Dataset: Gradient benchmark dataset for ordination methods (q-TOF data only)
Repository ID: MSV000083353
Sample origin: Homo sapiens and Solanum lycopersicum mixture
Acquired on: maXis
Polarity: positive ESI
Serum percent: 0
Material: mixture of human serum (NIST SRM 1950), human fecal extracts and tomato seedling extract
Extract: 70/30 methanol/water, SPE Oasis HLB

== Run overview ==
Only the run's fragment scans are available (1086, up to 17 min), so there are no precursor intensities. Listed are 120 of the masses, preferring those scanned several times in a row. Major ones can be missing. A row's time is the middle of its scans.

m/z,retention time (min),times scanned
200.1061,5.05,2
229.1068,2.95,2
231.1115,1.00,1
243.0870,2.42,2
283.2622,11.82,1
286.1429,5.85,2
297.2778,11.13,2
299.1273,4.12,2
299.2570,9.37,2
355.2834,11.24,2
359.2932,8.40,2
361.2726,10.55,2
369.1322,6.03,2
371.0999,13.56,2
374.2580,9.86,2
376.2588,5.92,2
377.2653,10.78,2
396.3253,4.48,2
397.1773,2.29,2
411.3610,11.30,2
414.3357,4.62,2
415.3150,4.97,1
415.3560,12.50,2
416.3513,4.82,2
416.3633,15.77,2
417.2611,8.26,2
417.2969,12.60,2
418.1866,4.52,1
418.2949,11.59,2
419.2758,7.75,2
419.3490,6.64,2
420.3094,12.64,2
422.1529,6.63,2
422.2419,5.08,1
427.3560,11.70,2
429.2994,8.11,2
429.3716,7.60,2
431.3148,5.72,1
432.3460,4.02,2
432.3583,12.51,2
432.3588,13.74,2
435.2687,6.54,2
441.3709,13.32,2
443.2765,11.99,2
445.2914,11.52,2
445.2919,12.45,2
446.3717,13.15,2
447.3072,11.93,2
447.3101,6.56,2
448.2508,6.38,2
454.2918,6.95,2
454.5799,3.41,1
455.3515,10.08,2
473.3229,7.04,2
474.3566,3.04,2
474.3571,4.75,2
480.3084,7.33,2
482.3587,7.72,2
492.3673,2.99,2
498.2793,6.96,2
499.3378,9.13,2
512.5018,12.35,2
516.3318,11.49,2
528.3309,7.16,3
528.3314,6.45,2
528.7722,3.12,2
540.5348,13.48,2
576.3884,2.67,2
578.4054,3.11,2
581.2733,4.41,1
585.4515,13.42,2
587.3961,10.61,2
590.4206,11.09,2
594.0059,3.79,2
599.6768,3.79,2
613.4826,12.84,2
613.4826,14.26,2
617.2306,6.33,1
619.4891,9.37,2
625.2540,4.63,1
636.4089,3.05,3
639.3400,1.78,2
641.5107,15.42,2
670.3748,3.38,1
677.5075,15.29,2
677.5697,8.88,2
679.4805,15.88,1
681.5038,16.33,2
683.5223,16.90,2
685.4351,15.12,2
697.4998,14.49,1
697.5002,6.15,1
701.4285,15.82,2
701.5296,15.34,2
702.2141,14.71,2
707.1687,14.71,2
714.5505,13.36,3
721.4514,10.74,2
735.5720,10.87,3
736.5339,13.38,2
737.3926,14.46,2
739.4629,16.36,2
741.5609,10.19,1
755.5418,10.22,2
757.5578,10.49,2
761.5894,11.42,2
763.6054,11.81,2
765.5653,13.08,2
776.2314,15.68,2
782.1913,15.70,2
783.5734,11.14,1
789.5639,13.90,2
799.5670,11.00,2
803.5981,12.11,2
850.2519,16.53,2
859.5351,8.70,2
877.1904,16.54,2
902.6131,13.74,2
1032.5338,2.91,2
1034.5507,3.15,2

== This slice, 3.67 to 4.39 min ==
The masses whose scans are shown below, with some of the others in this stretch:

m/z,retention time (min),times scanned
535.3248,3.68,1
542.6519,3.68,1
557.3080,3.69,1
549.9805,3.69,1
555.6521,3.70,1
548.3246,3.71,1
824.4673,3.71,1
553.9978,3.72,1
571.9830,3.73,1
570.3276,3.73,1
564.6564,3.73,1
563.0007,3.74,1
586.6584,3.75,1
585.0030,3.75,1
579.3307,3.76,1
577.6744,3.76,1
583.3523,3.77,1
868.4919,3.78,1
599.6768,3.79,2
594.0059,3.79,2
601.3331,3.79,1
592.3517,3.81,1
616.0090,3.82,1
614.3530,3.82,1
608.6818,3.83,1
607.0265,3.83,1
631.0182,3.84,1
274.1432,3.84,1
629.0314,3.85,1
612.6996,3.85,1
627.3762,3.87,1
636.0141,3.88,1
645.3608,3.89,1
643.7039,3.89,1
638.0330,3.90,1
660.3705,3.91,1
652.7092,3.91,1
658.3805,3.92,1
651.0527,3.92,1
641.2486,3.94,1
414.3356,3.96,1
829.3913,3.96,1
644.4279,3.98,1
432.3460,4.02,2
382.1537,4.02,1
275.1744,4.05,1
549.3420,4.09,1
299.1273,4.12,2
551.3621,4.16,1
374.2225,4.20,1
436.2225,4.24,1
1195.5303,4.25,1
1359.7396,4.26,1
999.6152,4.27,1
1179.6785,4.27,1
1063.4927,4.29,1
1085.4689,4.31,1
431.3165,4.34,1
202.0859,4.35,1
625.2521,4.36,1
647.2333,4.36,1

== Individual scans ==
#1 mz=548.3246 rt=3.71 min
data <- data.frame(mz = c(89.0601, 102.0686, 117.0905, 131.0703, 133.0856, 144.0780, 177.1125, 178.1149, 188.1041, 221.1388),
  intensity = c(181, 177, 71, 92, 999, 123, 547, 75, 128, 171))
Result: Ion formula probably C23H50NO13+.
Ranked candidates for C23H46O13 [M+NH4]+: O=C(O)CCOCCOCCOCCOCCOCCOCCOCCOCCOCCOCCO 0.22; COC(=O)COCCOCCOCCOCCOCCOCCOCCOCCOCCOCCO 0.09; other 0.69
Annotated peaks: 89.0601 = C4H9O2+; 117.0905 = C6H13O2+; 131.0703 = C6H11O3+; 133.0856 = C6H13O3+; 177.1125 = C8H17O4+; 221.1388 = C10H21O5+

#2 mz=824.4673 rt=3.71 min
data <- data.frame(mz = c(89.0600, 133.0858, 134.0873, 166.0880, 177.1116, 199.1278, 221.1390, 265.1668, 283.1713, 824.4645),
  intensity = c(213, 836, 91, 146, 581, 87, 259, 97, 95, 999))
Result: Low-mass fragments fit 133.0858 C6H13O3+, 89.0600 C4H9O2+. Possible markers: 133.0858 (polyethylene glycol unit), 89.0600 (polyethylene glycol unit).

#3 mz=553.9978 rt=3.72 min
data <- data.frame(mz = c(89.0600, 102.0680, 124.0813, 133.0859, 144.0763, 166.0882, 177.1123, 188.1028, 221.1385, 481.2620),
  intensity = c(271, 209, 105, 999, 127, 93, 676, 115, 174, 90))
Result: Low-mass fragments fit 144.0763 C5H10N3O2+, 133.0859 C6H13O3+, 89.0600 C4H9O2+. Possible markers: 133.0859 (polyethylene glycol unit), 89.0600 (polyethylene glycol unit).

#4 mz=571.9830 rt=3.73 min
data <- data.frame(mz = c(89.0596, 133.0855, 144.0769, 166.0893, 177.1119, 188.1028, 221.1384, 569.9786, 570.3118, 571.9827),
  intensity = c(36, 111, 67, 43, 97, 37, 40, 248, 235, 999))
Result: Low-mass fragments fit 133.0855 C6H13O3+, 89.0596 C4H9O2+. Possible markers: 133.0855 (polyethylene glycol unit).

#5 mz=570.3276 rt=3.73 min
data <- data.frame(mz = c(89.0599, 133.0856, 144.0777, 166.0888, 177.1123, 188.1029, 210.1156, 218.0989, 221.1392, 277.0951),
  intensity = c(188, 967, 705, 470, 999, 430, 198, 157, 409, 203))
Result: Low-mass fragments fit 133.0856 C6H13O3+, 89.0599 C4H9O2+. Possible markers: 133.0856 (polyethylene glycol unit), 89.0599 (polyethylene glycol unit).

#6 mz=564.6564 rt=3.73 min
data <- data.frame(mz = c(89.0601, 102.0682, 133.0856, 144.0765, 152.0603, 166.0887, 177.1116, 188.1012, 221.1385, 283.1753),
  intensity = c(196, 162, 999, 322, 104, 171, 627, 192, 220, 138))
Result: Low-mass fragments fit 144.0765 C5H10N3O2+, 133.0856 C6H13O3+, 89.0601 C4H9O2+. Possible markers: 133.0856 (polyethylene glycol unit), 89.0601 (polyethylene glycol unit).

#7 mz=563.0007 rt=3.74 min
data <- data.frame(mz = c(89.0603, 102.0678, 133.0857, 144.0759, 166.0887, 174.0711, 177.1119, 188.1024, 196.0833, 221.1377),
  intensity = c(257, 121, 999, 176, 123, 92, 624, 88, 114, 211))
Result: Low-mass fragments fit 144.0759 C5H10N3O2+, 133.0857 C6H13O3+. Possible markers: 133.0857 (polyethylene glycol unit).

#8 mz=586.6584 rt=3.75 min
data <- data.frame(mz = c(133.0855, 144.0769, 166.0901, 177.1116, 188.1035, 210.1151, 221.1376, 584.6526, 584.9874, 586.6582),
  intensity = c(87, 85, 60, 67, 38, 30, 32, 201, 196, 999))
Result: Low-mass fragments fit 133.0855 C6H13O3+. Possible markers: 133.0855 (polyethylene glycol unit).

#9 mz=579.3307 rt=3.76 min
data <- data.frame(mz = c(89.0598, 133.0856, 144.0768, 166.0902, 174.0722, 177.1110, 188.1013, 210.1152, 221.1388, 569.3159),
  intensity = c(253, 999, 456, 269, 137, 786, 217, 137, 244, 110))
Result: Low-mass fragments fit 133.0856 C6H13O3+, 89.0598 C4H9O2+. Possible markers: 133.0856 (polyethylene glycol unit), 89.0598 (polyethylene glycol unit).

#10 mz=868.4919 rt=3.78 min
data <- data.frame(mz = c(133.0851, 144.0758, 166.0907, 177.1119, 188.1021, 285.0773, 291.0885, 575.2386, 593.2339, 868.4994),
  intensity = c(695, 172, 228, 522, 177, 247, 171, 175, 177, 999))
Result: Low-mass fragments fit 144.0758 C5H10N3O2+.

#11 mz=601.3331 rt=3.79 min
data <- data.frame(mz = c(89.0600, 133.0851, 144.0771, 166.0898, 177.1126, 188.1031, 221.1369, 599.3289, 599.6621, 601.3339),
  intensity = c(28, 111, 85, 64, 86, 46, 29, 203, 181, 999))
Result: Ion formula probably C33H46N4NaO5+. This ion alone may not settle the call.

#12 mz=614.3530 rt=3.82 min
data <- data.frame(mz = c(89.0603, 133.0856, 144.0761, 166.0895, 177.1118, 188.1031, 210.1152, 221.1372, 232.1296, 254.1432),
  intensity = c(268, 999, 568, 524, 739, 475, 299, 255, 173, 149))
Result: Low-mass fragments fit 144.0761 C5H10N3O2+, 133.0856 C6H13O3+. Possible markers: 133.0856 (polyethylene glycol unit).

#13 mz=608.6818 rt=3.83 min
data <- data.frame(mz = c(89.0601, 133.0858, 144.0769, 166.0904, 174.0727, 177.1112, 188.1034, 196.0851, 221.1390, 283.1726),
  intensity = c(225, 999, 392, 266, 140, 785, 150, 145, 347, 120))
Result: Low-mass fragments fit 133.0858 C6H13O3+, 89.0601 C4H9O2+. Possible markers: 133.0858 (polyethylene glycol unit), 89.0601 (polyethylene glycol unit).

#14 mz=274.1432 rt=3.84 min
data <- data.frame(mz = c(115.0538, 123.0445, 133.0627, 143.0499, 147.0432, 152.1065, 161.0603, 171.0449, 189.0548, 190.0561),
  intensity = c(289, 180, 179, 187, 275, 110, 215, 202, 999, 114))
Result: Ion C16H20NO3+, likely [M+H]+ of C16H19NO3; structure open. This scan alone may not settle the call.
Annotated peaks: 115.0538 = C9H7+; 123.0445 = C7H7O2+; 147.0432 = C9H7O2+; 152.1065 = C9H14NO+; 161.0603 = C10H9O2+; 189.0548 = C11H9O3+

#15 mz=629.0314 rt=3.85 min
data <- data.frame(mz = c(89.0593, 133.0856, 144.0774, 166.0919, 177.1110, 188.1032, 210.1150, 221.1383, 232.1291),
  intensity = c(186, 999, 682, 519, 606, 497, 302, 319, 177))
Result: Low-mass fragments fit 133.0856 C6H13O3+, 89.0593 C4H9O2+. Possible markers: 133.0856 (polyethylene glycol unit), 89.0593 (polyethylene glycol unit).

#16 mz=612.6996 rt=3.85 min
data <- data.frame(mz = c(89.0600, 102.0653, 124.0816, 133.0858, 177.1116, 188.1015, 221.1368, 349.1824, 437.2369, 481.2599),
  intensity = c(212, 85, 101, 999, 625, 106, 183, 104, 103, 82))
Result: Low-mass fragments fit 133.0858 C6H13O3+, 102.0653 C3H8N3O+, 89.0600 C4H9O2+. Possible markers: 133.0858 (polyethylene glycol unit), 89.0600 (polyethylene glycol unit).

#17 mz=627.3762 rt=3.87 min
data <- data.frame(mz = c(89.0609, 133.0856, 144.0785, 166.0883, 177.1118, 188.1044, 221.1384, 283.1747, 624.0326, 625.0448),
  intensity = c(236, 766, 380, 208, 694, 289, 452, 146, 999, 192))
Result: Low-mass fragments fit 133.0856 C6H13O3+. Possible markers: 133.0856 (polyethylene glycol unit).

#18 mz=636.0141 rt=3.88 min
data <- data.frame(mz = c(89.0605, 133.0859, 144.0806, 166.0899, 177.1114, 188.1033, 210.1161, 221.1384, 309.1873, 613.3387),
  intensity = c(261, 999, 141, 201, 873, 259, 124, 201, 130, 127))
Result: Low-mass fragments fit 144.0806 C10H10N+, 133.0859 C6H13O3+. Possible markers: 133.0859 (polyethylene glycol unit).

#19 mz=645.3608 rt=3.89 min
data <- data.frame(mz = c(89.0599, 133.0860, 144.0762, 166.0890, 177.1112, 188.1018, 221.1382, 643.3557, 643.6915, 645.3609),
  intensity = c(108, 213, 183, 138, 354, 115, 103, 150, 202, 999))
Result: Low-mass fragments fit 144.0762 C5H10N3O2+, 133.0860 C6H13O3+, 89.0599 C4H9O2+. Possible markers: 133.0860 (polyethylene glycol unit), 89.0599 (polyethylene glycol unit).

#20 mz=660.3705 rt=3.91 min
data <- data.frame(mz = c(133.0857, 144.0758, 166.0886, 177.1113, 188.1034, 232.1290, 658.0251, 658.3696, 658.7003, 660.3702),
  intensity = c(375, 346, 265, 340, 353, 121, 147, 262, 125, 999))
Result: Ion formula probably C35H51N5NaO6+. This ion alone may not settle the call.
Annotated peaks: 144.0758 = C5H10N3O2+; 232.1290 = C9H18N3O4+; 660.3702 = C35H51N5NaO6+ (precursor)

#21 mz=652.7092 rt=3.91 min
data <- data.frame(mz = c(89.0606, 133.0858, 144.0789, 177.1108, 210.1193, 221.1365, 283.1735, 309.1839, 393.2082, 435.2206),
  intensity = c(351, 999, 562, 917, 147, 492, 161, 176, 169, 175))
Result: Low-mass fragments fit 133.0858 C6H13O3+. Possible markers: 133.0858 (polyethylene glycol unit).

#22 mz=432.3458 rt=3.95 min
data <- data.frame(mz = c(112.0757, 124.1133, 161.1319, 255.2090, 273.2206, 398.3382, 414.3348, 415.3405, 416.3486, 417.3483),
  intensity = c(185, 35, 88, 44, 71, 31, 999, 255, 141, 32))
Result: The ion is C27H46NO3+. This scan alone may not settle the call.
Annotated peaks: 112.0757 = C6H10NO+; 161.1319 = C12H17+; 255.2090 = C19H27+; 273.2206 = C19H29O+; 414.3348 = C27H44NO2+

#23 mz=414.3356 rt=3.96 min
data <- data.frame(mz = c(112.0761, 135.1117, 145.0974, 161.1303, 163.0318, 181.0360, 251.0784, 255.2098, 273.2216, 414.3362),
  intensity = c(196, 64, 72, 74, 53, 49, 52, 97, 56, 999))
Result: Ion C27H44NO2+, likely [M+H]+ of C27H43NO2; structure open.

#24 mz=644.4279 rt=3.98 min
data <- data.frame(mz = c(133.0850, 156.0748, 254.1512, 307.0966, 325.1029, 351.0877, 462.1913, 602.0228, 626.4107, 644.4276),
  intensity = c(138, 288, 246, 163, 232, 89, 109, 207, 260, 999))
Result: Ion formula probably C36H58N3O7+. This scan alone may not settle the call.
Annotated peaks: 254.1512 = C14H22O4+•; 307.0966 = C19H15O4+; 325.1029 = C14H17N2O7+; 644.4276 = C36H58N3O7+ (precursor)

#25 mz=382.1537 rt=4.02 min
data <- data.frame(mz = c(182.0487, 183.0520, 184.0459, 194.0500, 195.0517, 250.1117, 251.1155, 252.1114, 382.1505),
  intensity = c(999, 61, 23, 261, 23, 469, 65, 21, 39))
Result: [M+H]+ of C16H23N5O4S, probably CSc1nc(NCC=C(C)C)c2ncn(C3OC(CO)C(O)C3O)c2n1. Likely class: Purine nucleosides.
Ranked candidates for C16H23N5O4S [M+H]+: CSc1nc(NCC=C(C)C)c2ncn(C3OC(CO)C(O)C3O)c2n1 0.75; other 0.25
Annotated peaks: 182.0487 = C6H8N5S+; 250.1117 = C11H16N5S+ from *n1cnc2c(NCC=C(C)C)nc(SC)nc21; 382.1505 = C16H24N5O4S+ (precursor)

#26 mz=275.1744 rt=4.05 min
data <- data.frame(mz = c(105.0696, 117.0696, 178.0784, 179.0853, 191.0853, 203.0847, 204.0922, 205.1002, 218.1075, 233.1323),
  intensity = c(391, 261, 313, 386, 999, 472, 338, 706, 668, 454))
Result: Low-mass fragments fit 117.0696 C9H9+, 105.0696 C8H9+.

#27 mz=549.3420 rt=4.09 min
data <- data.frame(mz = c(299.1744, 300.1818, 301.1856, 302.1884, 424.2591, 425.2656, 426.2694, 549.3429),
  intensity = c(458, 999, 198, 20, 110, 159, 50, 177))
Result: Ion C32H45N4O4+, likely [M+H]+ of C32H44N4O4; structure open. This scan alone may not settle the call.
Annotated peaks: 299.1744 = C18H23N2O2+; 300.1818 = C18H24N2O2+•; 424.2591 = C25H34N3O3+; 425.2656 = C25H35N3O3+•; 549.3429 = C32H45N4O4+ (precursor)

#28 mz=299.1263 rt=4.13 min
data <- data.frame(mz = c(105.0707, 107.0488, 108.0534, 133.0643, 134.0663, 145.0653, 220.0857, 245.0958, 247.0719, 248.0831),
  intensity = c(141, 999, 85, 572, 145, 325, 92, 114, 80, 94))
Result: [M+H]+ of C18H18O4, probably Enterolactone, O=C1OCC(Cc2cccc(O)c2)C1Cc1cccc(O)c1. This scan alone may not settle the call.
Ranked candidates for C18H18O4 [M+H]+: Enterolactone, O=C1OCC(Cc2cccc(O)c2)C1Cc1cccc(O)c1 0.77; other 0.23
Annotated peaks: 107.0488 = C7H7O+ from *Cc1cccc(O)c1; 133.0643 = C9H9O+; 145.0653 = C10H9O+; 245.0958 = C18H13O+

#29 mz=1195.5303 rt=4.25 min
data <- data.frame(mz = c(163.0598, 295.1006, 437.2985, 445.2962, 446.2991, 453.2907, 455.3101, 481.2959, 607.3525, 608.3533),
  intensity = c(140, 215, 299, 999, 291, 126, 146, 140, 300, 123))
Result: The ion is C55H87O28+. This scan alone may not settle the call.

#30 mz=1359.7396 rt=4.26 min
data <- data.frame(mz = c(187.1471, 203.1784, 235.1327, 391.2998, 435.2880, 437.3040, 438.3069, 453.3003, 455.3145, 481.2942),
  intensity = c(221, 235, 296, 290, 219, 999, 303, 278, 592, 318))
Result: Likely Coreanoside F1, CC1CCC2(C(=O)OC3OC(CO)C(O)C(O)C3O)CCC3(C)C(=CCC4C5(C)CC(O)C(O)C(C)(C(=O)OC6C(O)CC7(C)C(CCC8(C)C7CC=C7C9C(C(=O)OC%10OC(CO)C(O)C(O)C%10O)(CCC(C)C9(C)O)CCC78C)C6(CO)C(=O)O)C5CCC43C)C2C1(C)O or a close isomer (C72H110O24, [M+H]+).
Ranked candidates for C72H110O24 [M+H]+: Coreanoside F1, CC1CCC2(C(=O)OC3OC(CO)C(O)C(O)C3O)CCC3(C)C(=CCC4C5(C)CC(O)C(O)C(C)(C(=O)OC6C(O)CC7(C)C(CCC8(C)C7CC=C7C9C(C(=O)OC%10OC(CO)C(O)C(O)C%10O)(CCC(C)C9(C)O)CCC78C)C6(CO)C(=O)O)C5CCC43C)C2C1(C)O 0.26; CC1(C)CCC2(C(=O)OC3OC(CO)C(O)C(O)C3O)CCC3(C)C(=CCC4C5(C)CC(O)C(O)C(C)(C(=O)OC6C(O)CC7(C)C(CCC8(C)C7CC=C7C9C(O)C(C)(C)CCC9(C(=O)OC9OC(CO)C(O)C(O)C9O)CCC78C)C6(CO)C(=O)O)C5CCC43C)C2C1O 0.07; other 0.67
Annotated peaks: 187.1471 = C14H19+; 203.1784 = C15H23+; 235.1327 = C14H19O3+; 391.2998 = C28H39O+; 435.2880 = C29H39O3+; 437.3040 = C29H41O3+; 453.3003 = C29H41O4+; 455.3145 = C29H43O4+; 481.2942 = C30H41O5+

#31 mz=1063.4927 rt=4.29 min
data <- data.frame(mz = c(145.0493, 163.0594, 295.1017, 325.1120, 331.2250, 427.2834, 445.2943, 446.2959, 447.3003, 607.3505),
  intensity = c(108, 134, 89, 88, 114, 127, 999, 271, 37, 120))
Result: Ion C50H79O24+, likely [M+H]+ of C50H78O24; structure open. Likely class: Steroids and steroid derivatives.
Annotated peaks: 145.0493 = C6H9O4+; 163.0594 = C6H11O5+; 295.1017 = C11H19O9+; 325.1120 = C12H21O10+; 331.2250 = C21H31O3+; 427.2834 = C27H39O4+; 445.2943 = C27H41O5+; 607.3505 = C26H55O15+

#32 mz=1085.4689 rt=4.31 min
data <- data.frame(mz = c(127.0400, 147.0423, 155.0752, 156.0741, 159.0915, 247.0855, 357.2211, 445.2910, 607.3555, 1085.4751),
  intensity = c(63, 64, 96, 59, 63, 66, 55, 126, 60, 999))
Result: Ion formula probably C50H78NaO24+. This ion alone may not settle the call.

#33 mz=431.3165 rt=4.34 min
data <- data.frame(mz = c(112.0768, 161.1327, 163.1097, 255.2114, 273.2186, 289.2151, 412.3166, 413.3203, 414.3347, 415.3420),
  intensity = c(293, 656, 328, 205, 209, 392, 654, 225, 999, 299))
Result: Ion formula probably C27H43O4+. This scan alone may not settle the call. Much of the strong signal is not assigned to this ion.

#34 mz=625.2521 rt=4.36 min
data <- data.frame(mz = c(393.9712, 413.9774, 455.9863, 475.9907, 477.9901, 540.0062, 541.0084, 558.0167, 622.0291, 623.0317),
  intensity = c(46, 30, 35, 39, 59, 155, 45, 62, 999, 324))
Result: Ion formula probably C36H37N2O8+. Much of the strong signal is not assigned to this ion.

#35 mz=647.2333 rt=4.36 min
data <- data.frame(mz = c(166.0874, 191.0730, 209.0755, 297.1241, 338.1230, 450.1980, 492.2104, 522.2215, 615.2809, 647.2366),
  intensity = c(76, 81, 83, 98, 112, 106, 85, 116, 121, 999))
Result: Ion formula probably C36H36N2NaO8+. This ion alone may not settle the call.
Annotated peaks: 191.0730 = C14H9N+•; 209.0755 = C6H13N2O6+; 297.1241 = C20H18NaO+; 338.1230 = C16H20NO7+; 522.2215 = C31H33NNaO5+; 647.2366 = C36H36N2NaO8+ (precursor)

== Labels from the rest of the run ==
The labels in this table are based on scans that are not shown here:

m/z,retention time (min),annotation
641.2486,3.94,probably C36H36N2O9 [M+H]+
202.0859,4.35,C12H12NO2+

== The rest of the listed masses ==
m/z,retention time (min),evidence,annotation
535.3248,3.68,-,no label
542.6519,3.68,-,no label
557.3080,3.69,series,"likely an ethoxylated polymer, in a series with steps of C2H4O"
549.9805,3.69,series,"likely an ethoxylated polymer, in a series with steps of C2H4O"
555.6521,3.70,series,"likely an ethoxylated polymer, in a series with steps of C2H4O"
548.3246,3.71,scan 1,"tentatively C23H50NO13+, in a PEG-type series, so probably a contaminant"
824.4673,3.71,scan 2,no label
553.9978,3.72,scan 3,no label
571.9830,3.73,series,"likely an ethoxylated polymer, in a series with steps of C2H4O"
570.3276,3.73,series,"likely an ethoxylated polymer, in a series with steps of C2H4O"
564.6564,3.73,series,"likely an ethoxylated polymer, in a series with steps of C2H4O"
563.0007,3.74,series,"likely an ethoxylated polymer, in a series with steps of C2H4O"
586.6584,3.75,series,"likely an ethoxylated polymer, in a series with steps of C2H4O"
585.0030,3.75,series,"likely an ethoxylated polymer, in a series with steps of C2H4O"
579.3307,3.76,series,"likely an ethoxylated polymer, in a series with steps of C2H4O"
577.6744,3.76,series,"likely an ethoxylated polymer, in a series with steps of C2H4O"
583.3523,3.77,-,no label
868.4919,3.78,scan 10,no label
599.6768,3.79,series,"likely an ethoxylated polymer, in a series with steps of C2H4O"
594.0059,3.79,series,"likely an ethoxylated polymer, in a series with steps of C2H4O"
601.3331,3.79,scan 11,tentatively C33H46N4NaO5+
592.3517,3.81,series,"likely an ethoxylated polymer, in a series with steps of C2H4O"
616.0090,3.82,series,"likely an ethoxylated polymer, in a series with steps of C2H4O"
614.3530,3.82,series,"likely an ethoxylated polymer, in a series with steps of C2H4O"
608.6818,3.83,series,"likely an ethoxylated polymer, in a series with steps of C2H4O"
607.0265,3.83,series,"likely an ethoxylated polymer, in a series with steps of C2H4O"
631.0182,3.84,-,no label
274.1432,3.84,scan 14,probably C16H19NO3 [M+H]+
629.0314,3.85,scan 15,no label
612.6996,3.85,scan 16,no label
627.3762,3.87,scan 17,no label
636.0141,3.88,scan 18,no label
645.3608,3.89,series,"likely an ethoxylated polymer, in a series with steps of C2H4O"
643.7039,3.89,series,"likely an ethoxylated polymer, in a series with steps of C2H4O"
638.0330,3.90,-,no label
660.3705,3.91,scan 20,tentatively C35H51N5NaO6+
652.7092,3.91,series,"likely an ethoxylated polymer, in a series with steps of C2H4O"
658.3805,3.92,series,"likely an ethoxylated polymer, in a series with steps of C2H4O"
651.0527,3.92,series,"likely an ethoxylated polymer, in a series with steps of C2H4O"
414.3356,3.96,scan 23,probably C27H43NO2 [M+H]+
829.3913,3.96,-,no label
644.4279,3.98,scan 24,tentatively C36H58N3O7+
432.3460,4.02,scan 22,probably C27H46NO3+
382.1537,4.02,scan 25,"likely CSc1nc(NCC=C(C)C)c2ncn(C3OC(CO)C(O)C3O)c2n1, C16H23N5O4S [M+H]+"
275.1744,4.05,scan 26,no label
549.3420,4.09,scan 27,probably C32H44N4O4 [M+H]+
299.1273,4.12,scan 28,"likely Enterolactone, C18H18O4 [M+H]+"
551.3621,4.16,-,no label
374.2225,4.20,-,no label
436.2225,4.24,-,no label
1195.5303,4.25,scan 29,probably C55H87O28+
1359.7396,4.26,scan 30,"likely Coreanoside F1 or an isomer, C72H110O24 [M+H]+"
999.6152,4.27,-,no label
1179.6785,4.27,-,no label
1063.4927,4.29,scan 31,probably C50H78O24 [M+H]+
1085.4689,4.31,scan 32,tentatively C50H78NaO24+
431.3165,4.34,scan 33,tentatively C27H43O4+ (the spectrum may be mixed)
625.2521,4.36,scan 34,tentatively C36H37N2O8+ (the spectrum may be mixed)
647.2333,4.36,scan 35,tentatively C36H36N2NaO8+